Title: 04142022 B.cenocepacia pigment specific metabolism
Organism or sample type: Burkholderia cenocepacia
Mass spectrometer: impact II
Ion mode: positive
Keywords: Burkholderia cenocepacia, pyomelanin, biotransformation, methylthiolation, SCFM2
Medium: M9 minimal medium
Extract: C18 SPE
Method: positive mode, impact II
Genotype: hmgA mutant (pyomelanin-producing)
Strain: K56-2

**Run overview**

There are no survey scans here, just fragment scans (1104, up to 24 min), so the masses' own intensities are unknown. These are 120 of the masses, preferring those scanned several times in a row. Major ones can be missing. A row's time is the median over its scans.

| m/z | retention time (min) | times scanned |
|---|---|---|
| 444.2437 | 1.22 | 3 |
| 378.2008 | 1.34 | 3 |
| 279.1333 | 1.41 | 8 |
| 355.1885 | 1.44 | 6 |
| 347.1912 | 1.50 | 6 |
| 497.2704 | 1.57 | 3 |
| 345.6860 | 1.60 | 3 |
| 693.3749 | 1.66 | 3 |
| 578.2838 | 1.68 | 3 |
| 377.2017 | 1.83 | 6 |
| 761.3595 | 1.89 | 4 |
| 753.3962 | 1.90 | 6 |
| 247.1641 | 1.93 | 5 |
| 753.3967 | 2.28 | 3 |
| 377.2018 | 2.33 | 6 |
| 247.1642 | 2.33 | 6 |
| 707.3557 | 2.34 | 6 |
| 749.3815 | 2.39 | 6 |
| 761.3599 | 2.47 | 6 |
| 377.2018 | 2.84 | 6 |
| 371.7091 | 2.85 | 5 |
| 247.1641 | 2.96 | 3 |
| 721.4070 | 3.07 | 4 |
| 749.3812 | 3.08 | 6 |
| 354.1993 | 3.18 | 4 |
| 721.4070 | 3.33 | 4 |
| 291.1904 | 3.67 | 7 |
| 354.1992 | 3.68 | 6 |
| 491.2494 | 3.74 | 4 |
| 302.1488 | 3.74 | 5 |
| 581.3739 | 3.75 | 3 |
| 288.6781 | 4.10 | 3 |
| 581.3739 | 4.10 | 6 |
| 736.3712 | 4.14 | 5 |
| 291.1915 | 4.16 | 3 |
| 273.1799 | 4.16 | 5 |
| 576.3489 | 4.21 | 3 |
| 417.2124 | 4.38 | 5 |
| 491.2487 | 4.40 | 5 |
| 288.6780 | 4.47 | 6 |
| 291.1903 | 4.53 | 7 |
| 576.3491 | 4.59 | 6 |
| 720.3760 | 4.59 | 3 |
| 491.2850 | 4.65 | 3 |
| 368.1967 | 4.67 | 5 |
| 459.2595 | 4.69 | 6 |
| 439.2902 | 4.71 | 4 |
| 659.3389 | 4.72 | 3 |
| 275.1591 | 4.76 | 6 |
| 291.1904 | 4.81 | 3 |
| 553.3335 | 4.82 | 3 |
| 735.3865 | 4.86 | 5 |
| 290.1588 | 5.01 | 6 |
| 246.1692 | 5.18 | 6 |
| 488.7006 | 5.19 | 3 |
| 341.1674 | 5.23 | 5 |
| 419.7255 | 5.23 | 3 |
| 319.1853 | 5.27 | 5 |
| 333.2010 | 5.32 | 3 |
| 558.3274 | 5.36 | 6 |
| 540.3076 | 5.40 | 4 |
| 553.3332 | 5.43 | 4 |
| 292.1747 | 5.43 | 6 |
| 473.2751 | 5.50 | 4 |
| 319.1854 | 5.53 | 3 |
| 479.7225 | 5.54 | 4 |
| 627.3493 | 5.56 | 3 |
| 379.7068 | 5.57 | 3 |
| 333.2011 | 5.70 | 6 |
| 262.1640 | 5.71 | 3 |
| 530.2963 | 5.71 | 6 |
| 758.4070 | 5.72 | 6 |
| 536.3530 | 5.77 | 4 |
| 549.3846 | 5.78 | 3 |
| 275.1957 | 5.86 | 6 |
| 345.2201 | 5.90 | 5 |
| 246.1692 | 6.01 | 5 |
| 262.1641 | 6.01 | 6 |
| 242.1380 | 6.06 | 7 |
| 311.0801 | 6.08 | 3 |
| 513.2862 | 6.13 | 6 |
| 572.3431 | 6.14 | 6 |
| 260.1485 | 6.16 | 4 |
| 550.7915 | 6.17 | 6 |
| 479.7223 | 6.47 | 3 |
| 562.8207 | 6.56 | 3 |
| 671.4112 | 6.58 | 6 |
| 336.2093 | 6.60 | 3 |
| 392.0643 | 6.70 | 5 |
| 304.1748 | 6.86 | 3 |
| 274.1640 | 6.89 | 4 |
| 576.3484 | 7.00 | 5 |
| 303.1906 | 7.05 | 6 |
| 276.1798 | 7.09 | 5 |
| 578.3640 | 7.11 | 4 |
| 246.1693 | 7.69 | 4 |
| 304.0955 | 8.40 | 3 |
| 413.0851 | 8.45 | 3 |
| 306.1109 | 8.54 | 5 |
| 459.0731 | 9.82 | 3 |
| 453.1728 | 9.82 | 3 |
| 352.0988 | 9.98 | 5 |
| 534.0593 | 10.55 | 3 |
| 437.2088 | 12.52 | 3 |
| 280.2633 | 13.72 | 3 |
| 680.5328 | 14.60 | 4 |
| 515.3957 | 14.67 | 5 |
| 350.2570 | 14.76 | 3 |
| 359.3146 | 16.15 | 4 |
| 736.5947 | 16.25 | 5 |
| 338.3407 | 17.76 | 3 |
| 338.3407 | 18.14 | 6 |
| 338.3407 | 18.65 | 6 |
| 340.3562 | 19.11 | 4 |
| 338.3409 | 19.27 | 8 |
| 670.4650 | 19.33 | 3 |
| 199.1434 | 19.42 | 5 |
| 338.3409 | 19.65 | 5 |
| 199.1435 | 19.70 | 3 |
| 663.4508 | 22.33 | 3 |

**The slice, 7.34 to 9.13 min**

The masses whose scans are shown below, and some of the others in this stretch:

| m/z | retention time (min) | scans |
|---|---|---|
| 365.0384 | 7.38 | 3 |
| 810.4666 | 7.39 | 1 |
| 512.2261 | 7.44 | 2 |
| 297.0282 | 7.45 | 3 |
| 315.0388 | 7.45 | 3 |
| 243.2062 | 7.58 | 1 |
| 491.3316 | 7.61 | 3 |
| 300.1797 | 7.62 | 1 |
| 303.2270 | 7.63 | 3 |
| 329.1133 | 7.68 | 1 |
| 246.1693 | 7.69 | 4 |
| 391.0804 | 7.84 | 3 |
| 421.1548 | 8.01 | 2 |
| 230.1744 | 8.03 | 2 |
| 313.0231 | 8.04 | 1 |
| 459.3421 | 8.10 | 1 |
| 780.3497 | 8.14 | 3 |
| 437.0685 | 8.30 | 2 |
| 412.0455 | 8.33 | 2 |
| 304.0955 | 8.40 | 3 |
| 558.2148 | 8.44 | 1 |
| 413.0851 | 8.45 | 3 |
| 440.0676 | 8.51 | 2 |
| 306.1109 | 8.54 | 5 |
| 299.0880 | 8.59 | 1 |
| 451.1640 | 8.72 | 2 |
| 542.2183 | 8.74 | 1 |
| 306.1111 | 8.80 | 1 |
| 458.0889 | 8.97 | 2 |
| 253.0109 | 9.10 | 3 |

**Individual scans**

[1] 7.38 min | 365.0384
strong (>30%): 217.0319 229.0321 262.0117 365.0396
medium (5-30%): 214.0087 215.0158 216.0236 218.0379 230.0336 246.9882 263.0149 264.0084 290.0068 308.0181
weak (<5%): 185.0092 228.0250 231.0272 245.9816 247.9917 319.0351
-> Mass differences fit C2H5NO2 to 290.0068. Candidate ion formulas, none certain: C10H13N4O9S+, score 0.53. If right, neutral C10H12N4O9S, [M+H]+. Under C10H13N4O9S+: assigned product ions: 308.0181 C8H10N3O8S+, 290.0068 C8H8N3O7S+, 264.0084 C6H6N3O9+, 262.0117 C7H8N3O6S+, 216.0236 C6H6N3O6+, 214.0087 C6H4N3O6+.

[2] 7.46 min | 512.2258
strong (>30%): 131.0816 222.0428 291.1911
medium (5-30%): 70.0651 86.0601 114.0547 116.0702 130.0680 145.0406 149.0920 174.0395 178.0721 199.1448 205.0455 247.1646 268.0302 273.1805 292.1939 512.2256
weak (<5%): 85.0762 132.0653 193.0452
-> Fragments with one fitting formula: 149.0920 C5H13N2O3+, 116.0702 C5H10NO2+, 114.0547 C5H8NO2+, 86.0601 C4H8NO+, 70.0651 C4H8N+.

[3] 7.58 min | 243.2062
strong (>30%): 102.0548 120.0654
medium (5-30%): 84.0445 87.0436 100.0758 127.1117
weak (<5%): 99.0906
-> Best ion formula, uncertain: C13H27N2O2+. Confidence 0.64. Class: Carboxylic acids and derivatives.
Peak formulas, by exact mass:
  84.0445 C4H6NO+
  87.0436 C4H7O2+
  100.0758 C5H10NO+
  102.0548 C4H8NO2+
  127.1117 C8H15O+

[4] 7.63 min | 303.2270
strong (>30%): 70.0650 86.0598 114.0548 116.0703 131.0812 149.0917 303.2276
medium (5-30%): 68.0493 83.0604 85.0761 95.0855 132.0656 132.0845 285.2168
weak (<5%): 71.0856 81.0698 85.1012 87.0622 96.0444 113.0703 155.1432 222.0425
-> Ion C15H31N2O4+, likely [M+H]+ of C15H30N2O4; structure open. Confidence 0.99.
Peak formulas, by exact mass:
  68.0493 C4H6N+
  70.0650 C4H8N+
  71.0856 C5H11+
  81.0698 C6H9+
  83.0604 C4H7N2+
  85.0761 C4H9N2+
  85.1012 C6H13+
  86.0598 C4H8NO+
  95.0855 C7H11+
  113.0703 C5H9N2O+
  114.0548 C5H8NO2+
  116.0703 C5H10NO2+
  131.0812 C5H11N2O2+
  132.0656 C5H10NO3+
  149.0917 C5H13N2O3+
  155.1432 C10H19O+
  285.2168 C15H29N2O3+ (loss of H2O)
  303.2276 precursor

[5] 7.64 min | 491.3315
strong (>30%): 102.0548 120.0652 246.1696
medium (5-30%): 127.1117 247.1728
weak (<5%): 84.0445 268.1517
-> Composition C24H47N2O8+; not identified further. Confidence 0.98.
Peak formulas, by exact mass:
  84.0445 C4H6NO+
  102.0548 C4H8NO2+
  120.0652 C4H10NO3+
  127.1117 C8H15O+
  246.1696 C12H24NO4+

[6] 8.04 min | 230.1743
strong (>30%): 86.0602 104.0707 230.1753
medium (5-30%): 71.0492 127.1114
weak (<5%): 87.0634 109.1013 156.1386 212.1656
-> Composition C12H24NO3+; not identified further. Confidence 1.00. Class: Carboxylic acids and derivatives.
Peak formulas, by exact mass:
  71.0492 C4H7O+
  86.0602 C4H8NO+
  104.0707 C4H10NO2+
  109.1013 C8H13+
  127.1114 C8H15O+
  156.1386 C9H18NO+ (loss of C3H6O2)
  230.1753 precursor

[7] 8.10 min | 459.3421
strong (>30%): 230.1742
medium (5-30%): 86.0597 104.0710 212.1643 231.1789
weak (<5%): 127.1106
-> Composition C24H47N2O6+; not identified further. Confidence 1.00. Class: Carboxylic acids and derivatives.
Peak formulas, by exact mass:
  86.0597 C4H8NO+
  104.0710 C4H10NO2+
  212.1643 C12H22NO2+
  230.1742 C12H24NO3+

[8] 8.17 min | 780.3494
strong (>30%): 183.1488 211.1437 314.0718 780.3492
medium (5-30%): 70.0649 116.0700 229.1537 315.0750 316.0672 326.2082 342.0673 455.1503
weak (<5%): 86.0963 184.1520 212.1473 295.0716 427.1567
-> Fragments with one fitting formula: 116.0700 C5H10NO2+, 70.0649 C4H8N+.

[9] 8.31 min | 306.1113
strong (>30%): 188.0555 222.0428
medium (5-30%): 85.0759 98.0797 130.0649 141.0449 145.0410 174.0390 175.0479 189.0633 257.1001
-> Fragments with one fitting formula: 141.0449 C9H5N2+, 130.0649 C9H8N+, 85.0759 C4H9N2+. Candidate ion formulas, none certain: C14H17ClN5O+, score 0.50; C11H20N3O5S+, score 0.37.

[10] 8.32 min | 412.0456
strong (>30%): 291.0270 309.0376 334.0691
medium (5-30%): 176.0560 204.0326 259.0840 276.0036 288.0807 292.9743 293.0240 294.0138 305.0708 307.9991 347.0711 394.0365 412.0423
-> Mass differences fit H2O to 394.0365. Candidate ion formulas, none certain: C18H15NNaO7S+, score 0.81. If right, neutral C18H15NO7S, [M+Na]+. Under C18H15NNaO7S+: assigned ions: 394.0365 C18H13NNaO6S+, 334.0691 C17H13NNaO5+, 293.0240 C15H10NaO3S+, 204.0326 C7H10NO4S+, 176.0560 C6H10NO5+.

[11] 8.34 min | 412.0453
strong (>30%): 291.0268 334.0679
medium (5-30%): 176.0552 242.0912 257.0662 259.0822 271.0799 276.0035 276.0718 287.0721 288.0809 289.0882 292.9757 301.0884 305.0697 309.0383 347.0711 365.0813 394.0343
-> Candidate ion formulas, none certain: C15H19KNO8S+, score 0.15.

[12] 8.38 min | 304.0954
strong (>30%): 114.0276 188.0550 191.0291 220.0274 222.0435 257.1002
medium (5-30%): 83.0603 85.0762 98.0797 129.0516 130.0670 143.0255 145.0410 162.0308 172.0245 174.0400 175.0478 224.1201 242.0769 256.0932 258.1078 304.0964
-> Mass differences fit CH4S to 256.0932. Fragments with one fitting formula: 172.0245 C6H6NO5+, 85.0762 C4H9N2+, 83.0603 C4H7N2+.

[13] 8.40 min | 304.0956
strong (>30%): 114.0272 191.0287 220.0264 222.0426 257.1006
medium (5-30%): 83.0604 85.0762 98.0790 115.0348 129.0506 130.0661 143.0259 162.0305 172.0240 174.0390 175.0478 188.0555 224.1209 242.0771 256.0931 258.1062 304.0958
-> Mass differences fit CH4S to 256.0931. Fragments with one fitting formula: 85.0762 C4H9N2+, 83.0604 C4H7N2+.

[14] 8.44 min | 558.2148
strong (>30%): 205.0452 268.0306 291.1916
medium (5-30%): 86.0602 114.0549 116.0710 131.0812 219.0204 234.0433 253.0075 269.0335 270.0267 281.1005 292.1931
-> Fragments with one fitting formula: 131.0812 C5H11N2O2+, 116.0710 C5H10NO2+, 114.0549 C5H8NO2+, 86.0602 C4H8NO+.

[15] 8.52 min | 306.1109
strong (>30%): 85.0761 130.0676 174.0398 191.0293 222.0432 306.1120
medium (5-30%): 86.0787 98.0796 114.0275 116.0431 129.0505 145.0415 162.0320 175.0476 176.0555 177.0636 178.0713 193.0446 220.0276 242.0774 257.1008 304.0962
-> Fragments with one fitting formula: 85.0761 C4H9N2+. Candidate ion formulas, none certain: C11H20N3O5S+, score 0.32.

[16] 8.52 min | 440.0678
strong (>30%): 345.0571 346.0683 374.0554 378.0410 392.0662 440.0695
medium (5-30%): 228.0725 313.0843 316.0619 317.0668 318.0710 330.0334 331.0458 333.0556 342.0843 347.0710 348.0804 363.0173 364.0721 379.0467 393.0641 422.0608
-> Mass differences fit CH4S to 392.0662. Candidate ion formulas, none certain: C17H19N3O7PS+, score 0.11.

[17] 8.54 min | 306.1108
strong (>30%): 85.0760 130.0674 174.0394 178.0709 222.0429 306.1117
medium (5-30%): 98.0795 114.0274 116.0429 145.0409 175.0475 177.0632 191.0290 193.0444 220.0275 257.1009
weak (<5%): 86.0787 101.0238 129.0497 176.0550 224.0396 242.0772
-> Fragments with one fitting formula: 85.0760 C4H9N2+. Candidate ion formulas, none certain: C11H20N3O5S+, score 0.27.

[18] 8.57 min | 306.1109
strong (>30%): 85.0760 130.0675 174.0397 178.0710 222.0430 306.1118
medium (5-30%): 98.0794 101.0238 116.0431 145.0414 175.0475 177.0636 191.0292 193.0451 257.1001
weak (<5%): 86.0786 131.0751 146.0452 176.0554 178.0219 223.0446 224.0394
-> Fragments with one fitting formula: 101.0238 C4H5O3+, 85.0760 C4H9N2+. Candidate ion formulas, none certain: C11H20N3O5S+, score 0.34.

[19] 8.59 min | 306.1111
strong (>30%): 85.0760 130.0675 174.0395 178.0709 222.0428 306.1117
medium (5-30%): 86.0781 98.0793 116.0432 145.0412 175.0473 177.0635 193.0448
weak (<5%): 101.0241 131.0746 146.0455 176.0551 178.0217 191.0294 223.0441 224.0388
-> Fragments with one fitting formula: 85.0760 C4H9N2+. Candidate ion formulas, none certain: C11H20N3O5S+, score 0.28.

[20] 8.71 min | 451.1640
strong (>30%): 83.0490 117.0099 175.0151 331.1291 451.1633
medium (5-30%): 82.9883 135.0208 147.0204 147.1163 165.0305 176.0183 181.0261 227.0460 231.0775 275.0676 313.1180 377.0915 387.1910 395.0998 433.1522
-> Best ion formula, uncertain: C19H33O8P2+. Confidence 0.61.
Peak formulas, by exact mass:
  82.9883 H4O3P+
  83.0490 C5H7O+
  135.0208 C4H8O3P+
  147.0204 C5H8O3P+
  147.1163 C11H15+
  165.0305 C5H10O4P+
  175.0151 C6H8O4P+
  181.0261 C5H10O5P+
  227.0460 C10H12O4P+
  231.0775 C10H16O4P+
  313.1180 C15H22O5P+
  377.0915 C15H23O7P2+ (loss of C4H10O)
  395.0998 C15H25O8P2+ (loss of C4H8)
  433.1522 C19H31O7P2+ (loss of H2O)
  451.1633 precursor

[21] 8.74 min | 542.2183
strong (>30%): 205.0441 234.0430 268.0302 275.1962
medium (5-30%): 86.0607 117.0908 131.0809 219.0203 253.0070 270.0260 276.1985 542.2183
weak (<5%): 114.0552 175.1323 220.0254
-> Fragments with one fitting formula: 131.0809 C5H11N2O2+, 86.0607 C4H8NO+.

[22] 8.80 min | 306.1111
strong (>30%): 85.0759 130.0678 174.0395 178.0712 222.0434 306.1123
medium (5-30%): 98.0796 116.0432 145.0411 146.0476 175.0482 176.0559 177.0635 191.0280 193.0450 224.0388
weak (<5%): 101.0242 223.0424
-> Fragments with one fitting formula: 85.0759 C4H9N2+. Candidate ion formulas, none certain: C11H20N3O5S+, score 0.45.

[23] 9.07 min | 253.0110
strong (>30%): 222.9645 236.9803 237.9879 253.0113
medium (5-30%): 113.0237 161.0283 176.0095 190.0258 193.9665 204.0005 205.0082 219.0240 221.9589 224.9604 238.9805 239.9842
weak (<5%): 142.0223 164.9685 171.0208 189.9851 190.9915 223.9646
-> Mass differences fit H2S to 219.0240. Fragments with one fitting formula: 113.0237 C5H5O3+. Candidate ion formulas, none certain: C8H14O3PS2+, score 0.24.

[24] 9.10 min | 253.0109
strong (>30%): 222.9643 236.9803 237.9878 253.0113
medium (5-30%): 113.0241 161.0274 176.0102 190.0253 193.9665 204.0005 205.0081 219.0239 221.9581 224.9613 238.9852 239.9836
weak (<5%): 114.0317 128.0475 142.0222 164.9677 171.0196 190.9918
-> Mass differences fit H2S to 219.0239. Candidate ion formulas, none certain: C8H14O3PS2+, score 0.20; C6H9N2O7S+, score 0.11.

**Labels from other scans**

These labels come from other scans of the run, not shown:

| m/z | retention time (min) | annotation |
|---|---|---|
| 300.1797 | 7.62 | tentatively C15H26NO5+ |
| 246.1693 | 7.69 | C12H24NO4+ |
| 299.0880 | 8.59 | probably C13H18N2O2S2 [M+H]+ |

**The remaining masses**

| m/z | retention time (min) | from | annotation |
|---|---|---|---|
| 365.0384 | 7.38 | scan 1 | not assigned |
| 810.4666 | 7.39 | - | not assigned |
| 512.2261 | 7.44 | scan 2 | not assigned |
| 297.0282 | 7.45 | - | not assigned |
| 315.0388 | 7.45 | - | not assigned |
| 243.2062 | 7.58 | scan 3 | tentatively C13H27N2O2+ |
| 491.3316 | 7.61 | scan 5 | C24H47N2O8+ |
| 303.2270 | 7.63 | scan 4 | probably C15H30N2O4 [M+H]+ |
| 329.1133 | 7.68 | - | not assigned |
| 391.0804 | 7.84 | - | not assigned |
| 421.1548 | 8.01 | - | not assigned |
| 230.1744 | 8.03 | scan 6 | C12H24NO3+ |
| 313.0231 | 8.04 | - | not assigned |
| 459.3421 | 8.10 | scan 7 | C24H47N2O6+ |
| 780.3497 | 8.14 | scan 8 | not assigned |
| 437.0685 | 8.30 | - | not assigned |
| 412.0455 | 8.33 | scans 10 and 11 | not assigned |
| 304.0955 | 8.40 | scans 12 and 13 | not assigned |
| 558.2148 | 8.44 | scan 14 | not assigned |
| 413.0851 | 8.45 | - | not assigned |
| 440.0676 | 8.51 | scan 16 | not assigned |
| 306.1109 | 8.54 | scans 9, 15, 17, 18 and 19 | not assigned |
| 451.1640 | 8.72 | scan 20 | tentatively C19H33O8P2+ |
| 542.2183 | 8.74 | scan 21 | not assigned |
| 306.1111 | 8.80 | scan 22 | not assigned |
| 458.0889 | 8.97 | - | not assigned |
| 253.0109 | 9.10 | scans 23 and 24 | not assigned |